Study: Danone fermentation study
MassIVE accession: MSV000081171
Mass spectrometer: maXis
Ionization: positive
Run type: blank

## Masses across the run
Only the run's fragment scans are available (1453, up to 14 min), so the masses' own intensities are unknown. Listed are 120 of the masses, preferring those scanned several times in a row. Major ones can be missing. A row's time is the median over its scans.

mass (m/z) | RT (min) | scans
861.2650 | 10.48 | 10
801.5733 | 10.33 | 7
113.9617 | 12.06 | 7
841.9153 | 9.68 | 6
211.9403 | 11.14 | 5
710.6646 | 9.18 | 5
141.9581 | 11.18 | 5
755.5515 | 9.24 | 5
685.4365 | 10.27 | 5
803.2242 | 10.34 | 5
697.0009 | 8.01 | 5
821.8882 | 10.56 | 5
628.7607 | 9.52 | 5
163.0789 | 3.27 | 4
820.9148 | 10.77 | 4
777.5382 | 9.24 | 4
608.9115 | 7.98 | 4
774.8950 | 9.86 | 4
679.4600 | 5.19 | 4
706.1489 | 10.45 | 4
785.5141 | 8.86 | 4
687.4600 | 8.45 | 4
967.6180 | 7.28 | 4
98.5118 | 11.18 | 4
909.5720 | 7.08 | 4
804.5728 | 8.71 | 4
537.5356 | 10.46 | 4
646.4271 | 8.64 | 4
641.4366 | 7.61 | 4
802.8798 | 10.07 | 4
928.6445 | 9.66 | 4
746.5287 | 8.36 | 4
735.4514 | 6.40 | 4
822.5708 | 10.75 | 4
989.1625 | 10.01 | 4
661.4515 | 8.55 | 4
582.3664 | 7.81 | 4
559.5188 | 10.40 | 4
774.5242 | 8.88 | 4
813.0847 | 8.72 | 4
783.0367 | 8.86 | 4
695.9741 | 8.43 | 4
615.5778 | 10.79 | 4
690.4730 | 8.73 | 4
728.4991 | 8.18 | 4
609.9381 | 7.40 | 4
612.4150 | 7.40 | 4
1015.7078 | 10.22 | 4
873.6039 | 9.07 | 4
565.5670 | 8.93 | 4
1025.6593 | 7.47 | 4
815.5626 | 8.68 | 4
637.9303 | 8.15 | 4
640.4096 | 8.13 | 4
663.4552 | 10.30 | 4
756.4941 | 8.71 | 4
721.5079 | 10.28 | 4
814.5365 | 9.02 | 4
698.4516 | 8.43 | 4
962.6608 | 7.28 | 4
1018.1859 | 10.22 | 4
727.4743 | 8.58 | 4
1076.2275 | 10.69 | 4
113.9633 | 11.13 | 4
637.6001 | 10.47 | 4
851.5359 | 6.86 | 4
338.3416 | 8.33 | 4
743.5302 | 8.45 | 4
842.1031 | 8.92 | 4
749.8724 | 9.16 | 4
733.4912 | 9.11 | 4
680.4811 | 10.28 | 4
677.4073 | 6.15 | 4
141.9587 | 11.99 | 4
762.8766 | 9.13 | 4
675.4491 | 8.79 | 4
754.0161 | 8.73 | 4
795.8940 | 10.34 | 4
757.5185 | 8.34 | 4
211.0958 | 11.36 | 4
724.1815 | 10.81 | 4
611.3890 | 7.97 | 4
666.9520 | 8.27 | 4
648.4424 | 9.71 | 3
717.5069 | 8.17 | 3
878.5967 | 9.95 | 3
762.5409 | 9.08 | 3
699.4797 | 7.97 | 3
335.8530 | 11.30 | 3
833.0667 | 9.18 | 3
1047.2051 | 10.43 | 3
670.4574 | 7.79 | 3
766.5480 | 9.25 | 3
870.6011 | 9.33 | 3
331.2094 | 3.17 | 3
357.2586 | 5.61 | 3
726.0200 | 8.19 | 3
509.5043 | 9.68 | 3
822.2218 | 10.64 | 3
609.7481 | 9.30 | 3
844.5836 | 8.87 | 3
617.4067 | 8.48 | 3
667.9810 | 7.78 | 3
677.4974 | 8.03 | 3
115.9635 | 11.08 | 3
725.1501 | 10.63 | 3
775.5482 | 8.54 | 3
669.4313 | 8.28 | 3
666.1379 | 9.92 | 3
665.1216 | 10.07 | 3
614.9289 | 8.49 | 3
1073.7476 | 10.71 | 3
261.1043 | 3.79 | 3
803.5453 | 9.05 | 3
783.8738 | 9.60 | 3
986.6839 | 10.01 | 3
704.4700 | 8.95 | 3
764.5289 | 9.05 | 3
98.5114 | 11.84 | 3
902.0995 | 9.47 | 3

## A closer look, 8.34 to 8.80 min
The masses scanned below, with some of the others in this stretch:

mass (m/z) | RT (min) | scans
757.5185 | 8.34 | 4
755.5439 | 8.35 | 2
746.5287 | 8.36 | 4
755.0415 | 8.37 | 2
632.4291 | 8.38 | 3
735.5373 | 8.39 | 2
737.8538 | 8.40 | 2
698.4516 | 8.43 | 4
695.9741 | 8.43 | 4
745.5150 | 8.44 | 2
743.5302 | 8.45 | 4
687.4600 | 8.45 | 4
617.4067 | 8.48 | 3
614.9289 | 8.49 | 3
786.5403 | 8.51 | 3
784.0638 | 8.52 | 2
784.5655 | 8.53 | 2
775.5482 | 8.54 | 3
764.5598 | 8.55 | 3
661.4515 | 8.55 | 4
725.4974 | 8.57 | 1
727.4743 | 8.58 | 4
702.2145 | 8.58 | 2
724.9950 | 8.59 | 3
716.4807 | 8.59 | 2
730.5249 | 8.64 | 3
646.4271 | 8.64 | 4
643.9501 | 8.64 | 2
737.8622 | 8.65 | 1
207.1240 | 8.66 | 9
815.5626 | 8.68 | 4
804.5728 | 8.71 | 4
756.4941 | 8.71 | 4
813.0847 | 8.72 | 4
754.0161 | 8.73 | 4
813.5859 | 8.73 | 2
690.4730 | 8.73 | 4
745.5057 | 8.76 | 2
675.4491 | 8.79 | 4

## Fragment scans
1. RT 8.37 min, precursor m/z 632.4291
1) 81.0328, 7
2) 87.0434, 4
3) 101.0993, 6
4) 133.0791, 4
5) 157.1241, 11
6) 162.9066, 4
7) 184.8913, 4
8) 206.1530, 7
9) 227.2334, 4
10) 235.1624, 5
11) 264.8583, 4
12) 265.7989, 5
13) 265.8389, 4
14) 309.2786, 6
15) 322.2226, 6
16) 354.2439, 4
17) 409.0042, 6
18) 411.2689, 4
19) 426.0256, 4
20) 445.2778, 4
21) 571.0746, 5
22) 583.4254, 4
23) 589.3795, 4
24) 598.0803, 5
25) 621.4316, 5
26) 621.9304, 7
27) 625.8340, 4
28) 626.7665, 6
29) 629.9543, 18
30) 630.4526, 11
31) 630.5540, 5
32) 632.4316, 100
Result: Ion formula probably C33H63NO8P+. A better scan would help confirm this.

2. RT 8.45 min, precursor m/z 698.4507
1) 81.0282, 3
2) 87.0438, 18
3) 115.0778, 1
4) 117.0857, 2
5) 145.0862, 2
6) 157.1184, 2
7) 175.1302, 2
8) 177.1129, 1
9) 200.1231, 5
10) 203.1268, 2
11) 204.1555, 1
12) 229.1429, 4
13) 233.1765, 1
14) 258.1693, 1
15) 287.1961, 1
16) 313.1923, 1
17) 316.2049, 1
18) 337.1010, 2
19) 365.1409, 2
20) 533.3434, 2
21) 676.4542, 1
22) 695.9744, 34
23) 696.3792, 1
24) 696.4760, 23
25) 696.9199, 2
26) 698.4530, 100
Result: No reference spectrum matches. Formula: undetermined. Low-mass fragments fit 145.0862 C7H13O3+, 87.0438 C4H7O2+.

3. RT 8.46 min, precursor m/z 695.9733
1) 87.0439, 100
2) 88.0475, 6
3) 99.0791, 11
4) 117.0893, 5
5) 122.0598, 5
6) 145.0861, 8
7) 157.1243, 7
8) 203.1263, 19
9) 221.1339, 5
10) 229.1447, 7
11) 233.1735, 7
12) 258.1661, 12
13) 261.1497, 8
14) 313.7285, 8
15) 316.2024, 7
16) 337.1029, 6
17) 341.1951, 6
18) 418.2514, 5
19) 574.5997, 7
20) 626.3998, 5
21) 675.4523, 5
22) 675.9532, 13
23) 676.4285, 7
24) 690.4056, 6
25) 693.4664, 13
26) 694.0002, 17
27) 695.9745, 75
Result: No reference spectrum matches. Formula: undetermined. Low-mass fragments fit 145.0861 C7H13O3+, 87.0439 C4H7O2+.

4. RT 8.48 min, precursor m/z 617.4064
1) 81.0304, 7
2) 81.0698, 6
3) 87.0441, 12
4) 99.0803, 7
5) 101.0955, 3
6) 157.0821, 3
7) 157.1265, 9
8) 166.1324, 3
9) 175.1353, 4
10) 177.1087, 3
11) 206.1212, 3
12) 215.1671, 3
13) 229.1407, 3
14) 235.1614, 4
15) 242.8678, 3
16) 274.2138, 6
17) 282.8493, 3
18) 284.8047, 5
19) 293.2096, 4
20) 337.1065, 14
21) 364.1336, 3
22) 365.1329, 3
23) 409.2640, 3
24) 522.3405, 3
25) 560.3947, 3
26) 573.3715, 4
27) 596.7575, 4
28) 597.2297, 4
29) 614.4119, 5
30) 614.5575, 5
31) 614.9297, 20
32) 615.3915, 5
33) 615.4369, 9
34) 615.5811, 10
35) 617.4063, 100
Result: Ion formula probably C36H57O8+. A better scan would help confirm this.

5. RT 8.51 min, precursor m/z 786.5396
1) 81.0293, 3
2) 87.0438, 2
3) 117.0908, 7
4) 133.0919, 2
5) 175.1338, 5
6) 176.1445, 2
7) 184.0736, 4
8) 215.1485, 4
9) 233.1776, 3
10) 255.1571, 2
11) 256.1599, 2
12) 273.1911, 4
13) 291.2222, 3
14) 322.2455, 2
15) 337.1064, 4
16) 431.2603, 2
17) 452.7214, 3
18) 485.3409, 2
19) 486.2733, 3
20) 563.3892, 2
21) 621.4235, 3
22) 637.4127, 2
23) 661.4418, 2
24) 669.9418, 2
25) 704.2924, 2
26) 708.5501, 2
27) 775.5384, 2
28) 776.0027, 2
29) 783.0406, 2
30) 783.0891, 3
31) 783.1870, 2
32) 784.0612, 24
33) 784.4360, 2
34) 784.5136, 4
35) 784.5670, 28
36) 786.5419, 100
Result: Ion formula probably C46H77NO7P+. A better scan would help confirm this.

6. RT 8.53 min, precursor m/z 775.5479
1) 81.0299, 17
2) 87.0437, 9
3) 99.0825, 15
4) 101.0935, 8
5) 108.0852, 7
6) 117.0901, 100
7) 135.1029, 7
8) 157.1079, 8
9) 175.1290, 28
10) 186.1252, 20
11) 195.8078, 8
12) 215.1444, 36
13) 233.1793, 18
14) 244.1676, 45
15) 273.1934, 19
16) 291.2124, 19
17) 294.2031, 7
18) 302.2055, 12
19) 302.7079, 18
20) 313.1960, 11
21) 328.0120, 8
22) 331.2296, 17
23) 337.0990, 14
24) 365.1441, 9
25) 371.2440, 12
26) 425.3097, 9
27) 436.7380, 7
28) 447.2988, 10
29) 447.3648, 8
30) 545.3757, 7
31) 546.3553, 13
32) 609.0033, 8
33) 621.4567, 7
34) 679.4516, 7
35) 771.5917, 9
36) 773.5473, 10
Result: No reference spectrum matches. Formula: undetermined. Low-mass fragments fit 157.1079 C6H13N4O+, 87.0437 C4H7O2+.

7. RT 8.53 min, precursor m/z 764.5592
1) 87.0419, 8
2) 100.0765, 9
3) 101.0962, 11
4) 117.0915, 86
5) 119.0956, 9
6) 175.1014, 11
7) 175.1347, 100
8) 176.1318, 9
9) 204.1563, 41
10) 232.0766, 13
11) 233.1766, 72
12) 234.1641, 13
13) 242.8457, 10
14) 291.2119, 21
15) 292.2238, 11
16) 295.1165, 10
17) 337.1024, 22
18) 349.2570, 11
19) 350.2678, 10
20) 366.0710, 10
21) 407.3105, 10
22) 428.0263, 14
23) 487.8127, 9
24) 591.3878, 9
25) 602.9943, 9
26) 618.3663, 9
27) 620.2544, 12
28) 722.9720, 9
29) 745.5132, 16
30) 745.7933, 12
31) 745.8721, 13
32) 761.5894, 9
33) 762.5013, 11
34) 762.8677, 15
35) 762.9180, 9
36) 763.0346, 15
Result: Likely formula C44H78NO7P ([M+H]+, ion C44H79NO7P+).
Annotated peaks: 350.2678 C21H36NO3+; 291.2119 C22H27+; 233.1766 C15H23NO+•; 232.0766 C16H10NO+; 175.1347 C12H17N+•; 117.0915 C6H13O2+; 101.0962 C6H13O+; 100.0765 C5H10NO+

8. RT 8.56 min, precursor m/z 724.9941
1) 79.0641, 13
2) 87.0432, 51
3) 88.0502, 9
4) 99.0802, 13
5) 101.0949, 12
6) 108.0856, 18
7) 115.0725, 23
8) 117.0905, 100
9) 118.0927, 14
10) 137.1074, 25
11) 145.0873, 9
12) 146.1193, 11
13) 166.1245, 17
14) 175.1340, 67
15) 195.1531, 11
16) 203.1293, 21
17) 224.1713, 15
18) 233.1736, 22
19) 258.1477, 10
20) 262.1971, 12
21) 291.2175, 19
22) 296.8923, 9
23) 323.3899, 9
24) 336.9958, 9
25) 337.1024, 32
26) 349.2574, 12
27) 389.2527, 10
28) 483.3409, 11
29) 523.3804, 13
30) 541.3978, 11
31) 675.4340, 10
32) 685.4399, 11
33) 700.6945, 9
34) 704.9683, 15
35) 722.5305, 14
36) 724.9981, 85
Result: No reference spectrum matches. Formula: undetermined. Low-mass fragments fit 137.1074 C8H13N2+, 87.0432 C4H7O2+.

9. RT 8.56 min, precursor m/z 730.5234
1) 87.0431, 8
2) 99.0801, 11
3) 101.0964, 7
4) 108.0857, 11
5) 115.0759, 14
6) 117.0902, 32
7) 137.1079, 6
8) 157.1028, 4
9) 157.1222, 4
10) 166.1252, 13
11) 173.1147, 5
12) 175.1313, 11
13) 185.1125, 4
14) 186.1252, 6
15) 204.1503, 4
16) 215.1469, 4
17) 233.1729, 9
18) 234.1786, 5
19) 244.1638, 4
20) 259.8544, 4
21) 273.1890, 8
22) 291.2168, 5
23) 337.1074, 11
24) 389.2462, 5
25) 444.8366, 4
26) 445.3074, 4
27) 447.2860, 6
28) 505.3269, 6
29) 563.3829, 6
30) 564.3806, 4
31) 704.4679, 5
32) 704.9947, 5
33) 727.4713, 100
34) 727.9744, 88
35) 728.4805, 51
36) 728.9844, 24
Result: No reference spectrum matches. Formula: undetermined. Low-mass fragments fit 137.1079 C8H13N2+, 115.0759 C6H11O2+, 101.0964 C6H13O+, 87.0431 C4H7O2+.

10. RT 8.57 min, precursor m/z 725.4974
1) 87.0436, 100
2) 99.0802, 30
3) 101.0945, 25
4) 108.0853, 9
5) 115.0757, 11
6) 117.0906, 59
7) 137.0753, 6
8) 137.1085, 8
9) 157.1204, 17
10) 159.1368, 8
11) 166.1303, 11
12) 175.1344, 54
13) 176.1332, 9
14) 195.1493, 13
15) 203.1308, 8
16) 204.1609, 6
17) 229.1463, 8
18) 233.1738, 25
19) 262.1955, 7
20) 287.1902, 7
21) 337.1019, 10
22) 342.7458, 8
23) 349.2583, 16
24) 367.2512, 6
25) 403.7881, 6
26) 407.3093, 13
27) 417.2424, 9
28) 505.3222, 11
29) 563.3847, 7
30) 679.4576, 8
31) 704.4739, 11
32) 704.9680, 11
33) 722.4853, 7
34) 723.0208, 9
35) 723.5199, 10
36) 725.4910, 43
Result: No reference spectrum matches. Formula: undetermined. Low-mass fragments fit 115.0757 C6H11O2+, 87.0436 C4H7O2+.

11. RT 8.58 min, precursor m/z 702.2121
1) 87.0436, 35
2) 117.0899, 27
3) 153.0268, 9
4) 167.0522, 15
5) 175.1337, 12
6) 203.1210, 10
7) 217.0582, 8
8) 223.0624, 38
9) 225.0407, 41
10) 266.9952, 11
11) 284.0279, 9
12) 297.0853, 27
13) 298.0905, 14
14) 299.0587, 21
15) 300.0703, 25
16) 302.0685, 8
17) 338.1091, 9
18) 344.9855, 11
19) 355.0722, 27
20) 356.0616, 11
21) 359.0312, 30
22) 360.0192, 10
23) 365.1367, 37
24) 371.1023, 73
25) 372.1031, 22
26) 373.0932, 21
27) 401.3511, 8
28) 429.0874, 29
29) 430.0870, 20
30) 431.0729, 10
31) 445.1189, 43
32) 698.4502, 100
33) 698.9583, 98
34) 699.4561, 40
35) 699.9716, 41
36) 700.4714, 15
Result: Reads as siloxane background ion. A better scan would help confirm this.

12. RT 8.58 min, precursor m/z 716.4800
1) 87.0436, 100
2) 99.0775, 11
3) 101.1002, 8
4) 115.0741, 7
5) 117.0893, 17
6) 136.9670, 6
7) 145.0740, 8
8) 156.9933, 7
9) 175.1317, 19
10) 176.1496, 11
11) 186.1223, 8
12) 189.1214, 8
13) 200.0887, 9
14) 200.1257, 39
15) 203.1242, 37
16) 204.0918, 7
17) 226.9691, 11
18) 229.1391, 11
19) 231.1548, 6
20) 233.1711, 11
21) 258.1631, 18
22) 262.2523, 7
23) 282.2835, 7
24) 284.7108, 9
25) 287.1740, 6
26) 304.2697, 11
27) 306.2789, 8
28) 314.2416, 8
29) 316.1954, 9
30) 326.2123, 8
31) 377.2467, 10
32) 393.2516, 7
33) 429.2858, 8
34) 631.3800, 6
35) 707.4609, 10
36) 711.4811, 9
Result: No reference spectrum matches. Formula: undetermined. Low-mass fragments fit 87.0436 C4H7O2+.

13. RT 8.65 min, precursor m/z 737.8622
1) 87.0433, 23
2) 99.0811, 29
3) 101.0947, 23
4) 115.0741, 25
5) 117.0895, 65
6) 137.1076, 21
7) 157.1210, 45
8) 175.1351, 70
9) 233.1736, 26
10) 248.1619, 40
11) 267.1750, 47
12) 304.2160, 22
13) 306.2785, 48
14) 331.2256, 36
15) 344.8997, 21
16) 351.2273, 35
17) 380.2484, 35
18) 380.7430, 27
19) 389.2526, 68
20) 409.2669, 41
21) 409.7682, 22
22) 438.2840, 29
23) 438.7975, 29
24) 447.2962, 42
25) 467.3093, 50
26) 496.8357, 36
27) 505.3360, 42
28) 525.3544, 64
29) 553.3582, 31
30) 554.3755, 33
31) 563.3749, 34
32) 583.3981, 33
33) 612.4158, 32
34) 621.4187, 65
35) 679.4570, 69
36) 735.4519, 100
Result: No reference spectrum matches. Formula: undetermined. Low-mass fragments fit 137.1076 C8H13N2+, 99.0811 C6H11O+, 87.0433 C4H7O2+.

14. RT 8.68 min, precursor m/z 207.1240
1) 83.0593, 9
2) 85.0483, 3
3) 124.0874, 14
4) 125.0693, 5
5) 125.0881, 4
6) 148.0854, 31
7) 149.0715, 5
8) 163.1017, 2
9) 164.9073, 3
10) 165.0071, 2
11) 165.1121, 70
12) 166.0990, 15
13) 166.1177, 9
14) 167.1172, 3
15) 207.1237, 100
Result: Ion formula C10H15N4O+; adduct and structure open. A better scan would help confirm this.

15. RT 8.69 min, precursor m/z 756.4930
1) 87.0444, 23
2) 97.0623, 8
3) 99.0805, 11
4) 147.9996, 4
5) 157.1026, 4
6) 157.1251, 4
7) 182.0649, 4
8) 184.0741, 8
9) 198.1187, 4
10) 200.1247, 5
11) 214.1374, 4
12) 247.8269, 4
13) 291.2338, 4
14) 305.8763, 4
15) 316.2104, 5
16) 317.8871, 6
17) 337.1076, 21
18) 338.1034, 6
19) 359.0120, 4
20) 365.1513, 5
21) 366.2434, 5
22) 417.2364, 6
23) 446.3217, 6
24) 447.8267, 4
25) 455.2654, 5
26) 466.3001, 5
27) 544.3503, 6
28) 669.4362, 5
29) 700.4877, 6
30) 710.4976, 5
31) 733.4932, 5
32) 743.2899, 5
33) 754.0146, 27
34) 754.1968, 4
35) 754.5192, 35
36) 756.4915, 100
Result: Ion formula probably C40H70NO12+. A better scan would help confirm this.

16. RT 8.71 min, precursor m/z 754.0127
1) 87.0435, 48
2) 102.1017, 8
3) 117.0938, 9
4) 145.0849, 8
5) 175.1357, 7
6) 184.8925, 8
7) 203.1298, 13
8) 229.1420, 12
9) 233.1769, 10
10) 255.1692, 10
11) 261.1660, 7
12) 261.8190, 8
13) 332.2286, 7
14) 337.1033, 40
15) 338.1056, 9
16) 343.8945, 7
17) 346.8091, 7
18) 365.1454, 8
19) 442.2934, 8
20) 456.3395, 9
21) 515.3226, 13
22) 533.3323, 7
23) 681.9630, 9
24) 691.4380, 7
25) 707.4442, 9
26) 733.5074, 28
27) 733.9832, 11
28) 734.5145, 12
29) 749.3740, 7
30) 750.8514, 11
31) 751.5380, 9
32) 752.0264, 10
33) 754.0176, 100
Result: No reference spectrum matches. Formula: undetermined. Low-mass fragments fit 102.1017 C4H12N3+, 87.0435 C4H7O2+.

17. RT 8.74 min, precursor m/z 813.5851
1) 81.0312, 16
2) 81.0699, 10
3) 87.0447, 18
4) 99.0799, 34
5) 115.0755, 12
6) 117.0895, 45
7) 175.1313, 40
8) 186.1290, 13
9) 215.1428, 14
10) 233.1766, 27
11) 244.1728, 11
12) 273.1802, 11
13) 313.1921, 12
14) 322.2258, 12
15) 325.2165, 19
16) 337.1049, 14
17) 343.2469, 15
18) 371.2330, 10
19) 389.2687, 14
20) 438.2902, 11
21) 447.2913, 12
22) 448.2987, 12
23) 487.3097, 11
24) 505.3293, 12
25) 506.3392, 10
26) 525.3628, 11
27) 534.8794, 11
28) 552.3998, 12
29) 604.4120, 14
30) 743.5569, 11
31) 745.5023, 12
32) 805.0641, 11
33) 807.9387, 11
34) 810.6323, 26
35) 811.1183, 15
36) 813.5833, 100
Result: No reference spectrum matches. Formula: undetermined. Low-mass fragments fit 115.0755 C6H11O2+, 87.0447 C4H7O2+, 81.0699 C6H9+.

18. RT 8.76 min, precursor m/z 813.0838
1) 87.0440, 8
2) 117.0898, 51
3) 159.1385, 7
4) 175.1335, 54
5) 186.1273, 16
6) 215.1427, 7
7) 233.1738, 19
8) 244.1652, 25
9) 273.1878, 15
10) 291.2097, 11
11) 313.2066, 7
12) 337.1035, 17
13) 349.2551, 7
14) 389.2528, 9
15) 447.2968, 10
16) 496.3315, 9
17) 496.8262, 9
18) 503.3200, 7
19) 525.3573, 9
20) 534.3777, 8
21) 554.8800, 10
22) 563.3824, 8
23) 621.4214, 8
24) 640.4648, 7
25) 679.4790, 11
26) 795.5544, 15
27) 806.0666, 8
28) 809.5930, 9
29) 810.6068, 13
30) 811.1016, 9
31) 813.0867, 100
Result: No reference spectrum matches. Formula: undetermined. Low-mass fragments fit 159.1385 C9H19O2+, 87.0440 C4H7O2+.

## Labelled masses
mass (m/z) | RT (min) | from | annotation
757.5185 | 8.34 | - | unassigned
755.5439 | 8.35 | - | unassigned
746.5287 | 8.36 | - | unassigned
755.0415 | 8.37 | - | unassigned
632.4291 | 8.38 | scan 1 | tentatively C33H63NO8P+
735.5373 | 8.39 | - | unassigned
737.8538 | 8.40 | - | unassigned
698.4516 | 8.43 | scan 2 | unassigned
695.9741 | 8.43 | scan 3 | unassigned
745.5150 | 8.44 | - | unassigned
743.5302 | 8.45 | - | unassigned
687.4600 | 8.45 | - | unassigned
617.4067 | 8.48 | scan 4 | tentatively C36H57O8+
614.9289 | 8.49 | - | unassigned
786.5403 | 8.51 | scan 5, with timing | tentatively C46H77NO7P+, though it may just be [M+Na]+ of the molecule that gives 764.5598 (C44H78NO7P)
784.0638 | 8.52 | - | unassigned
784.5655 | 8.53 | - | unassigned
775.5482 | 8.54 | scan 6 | unassigned
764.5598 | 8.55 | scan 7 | probably C44H78NO7P [M+H]+
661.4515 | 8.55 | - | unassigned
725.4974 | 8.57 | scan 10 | unassigned
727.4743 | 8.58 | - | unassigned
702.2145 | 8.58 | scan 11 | probably a siloxane background ion
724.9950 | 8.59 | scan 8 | unassigned
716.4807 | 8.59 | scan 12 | unassigned
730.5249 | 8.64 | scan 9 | unassigned
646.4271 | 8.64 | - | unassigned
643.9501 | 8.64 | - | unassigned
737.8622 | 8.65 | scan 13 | unassigned
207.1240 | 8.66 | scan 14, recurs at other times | probably C10H15N4O+ (perhaps background, or a peak's tail)
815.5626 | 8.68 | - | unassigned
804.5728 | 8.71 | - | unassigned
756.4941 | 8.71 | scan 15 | tentatively C40H70NO12+
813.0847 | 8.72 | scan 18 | unassigned
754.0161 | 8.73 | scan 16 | unassigned
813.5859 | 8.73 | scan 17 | unassigned
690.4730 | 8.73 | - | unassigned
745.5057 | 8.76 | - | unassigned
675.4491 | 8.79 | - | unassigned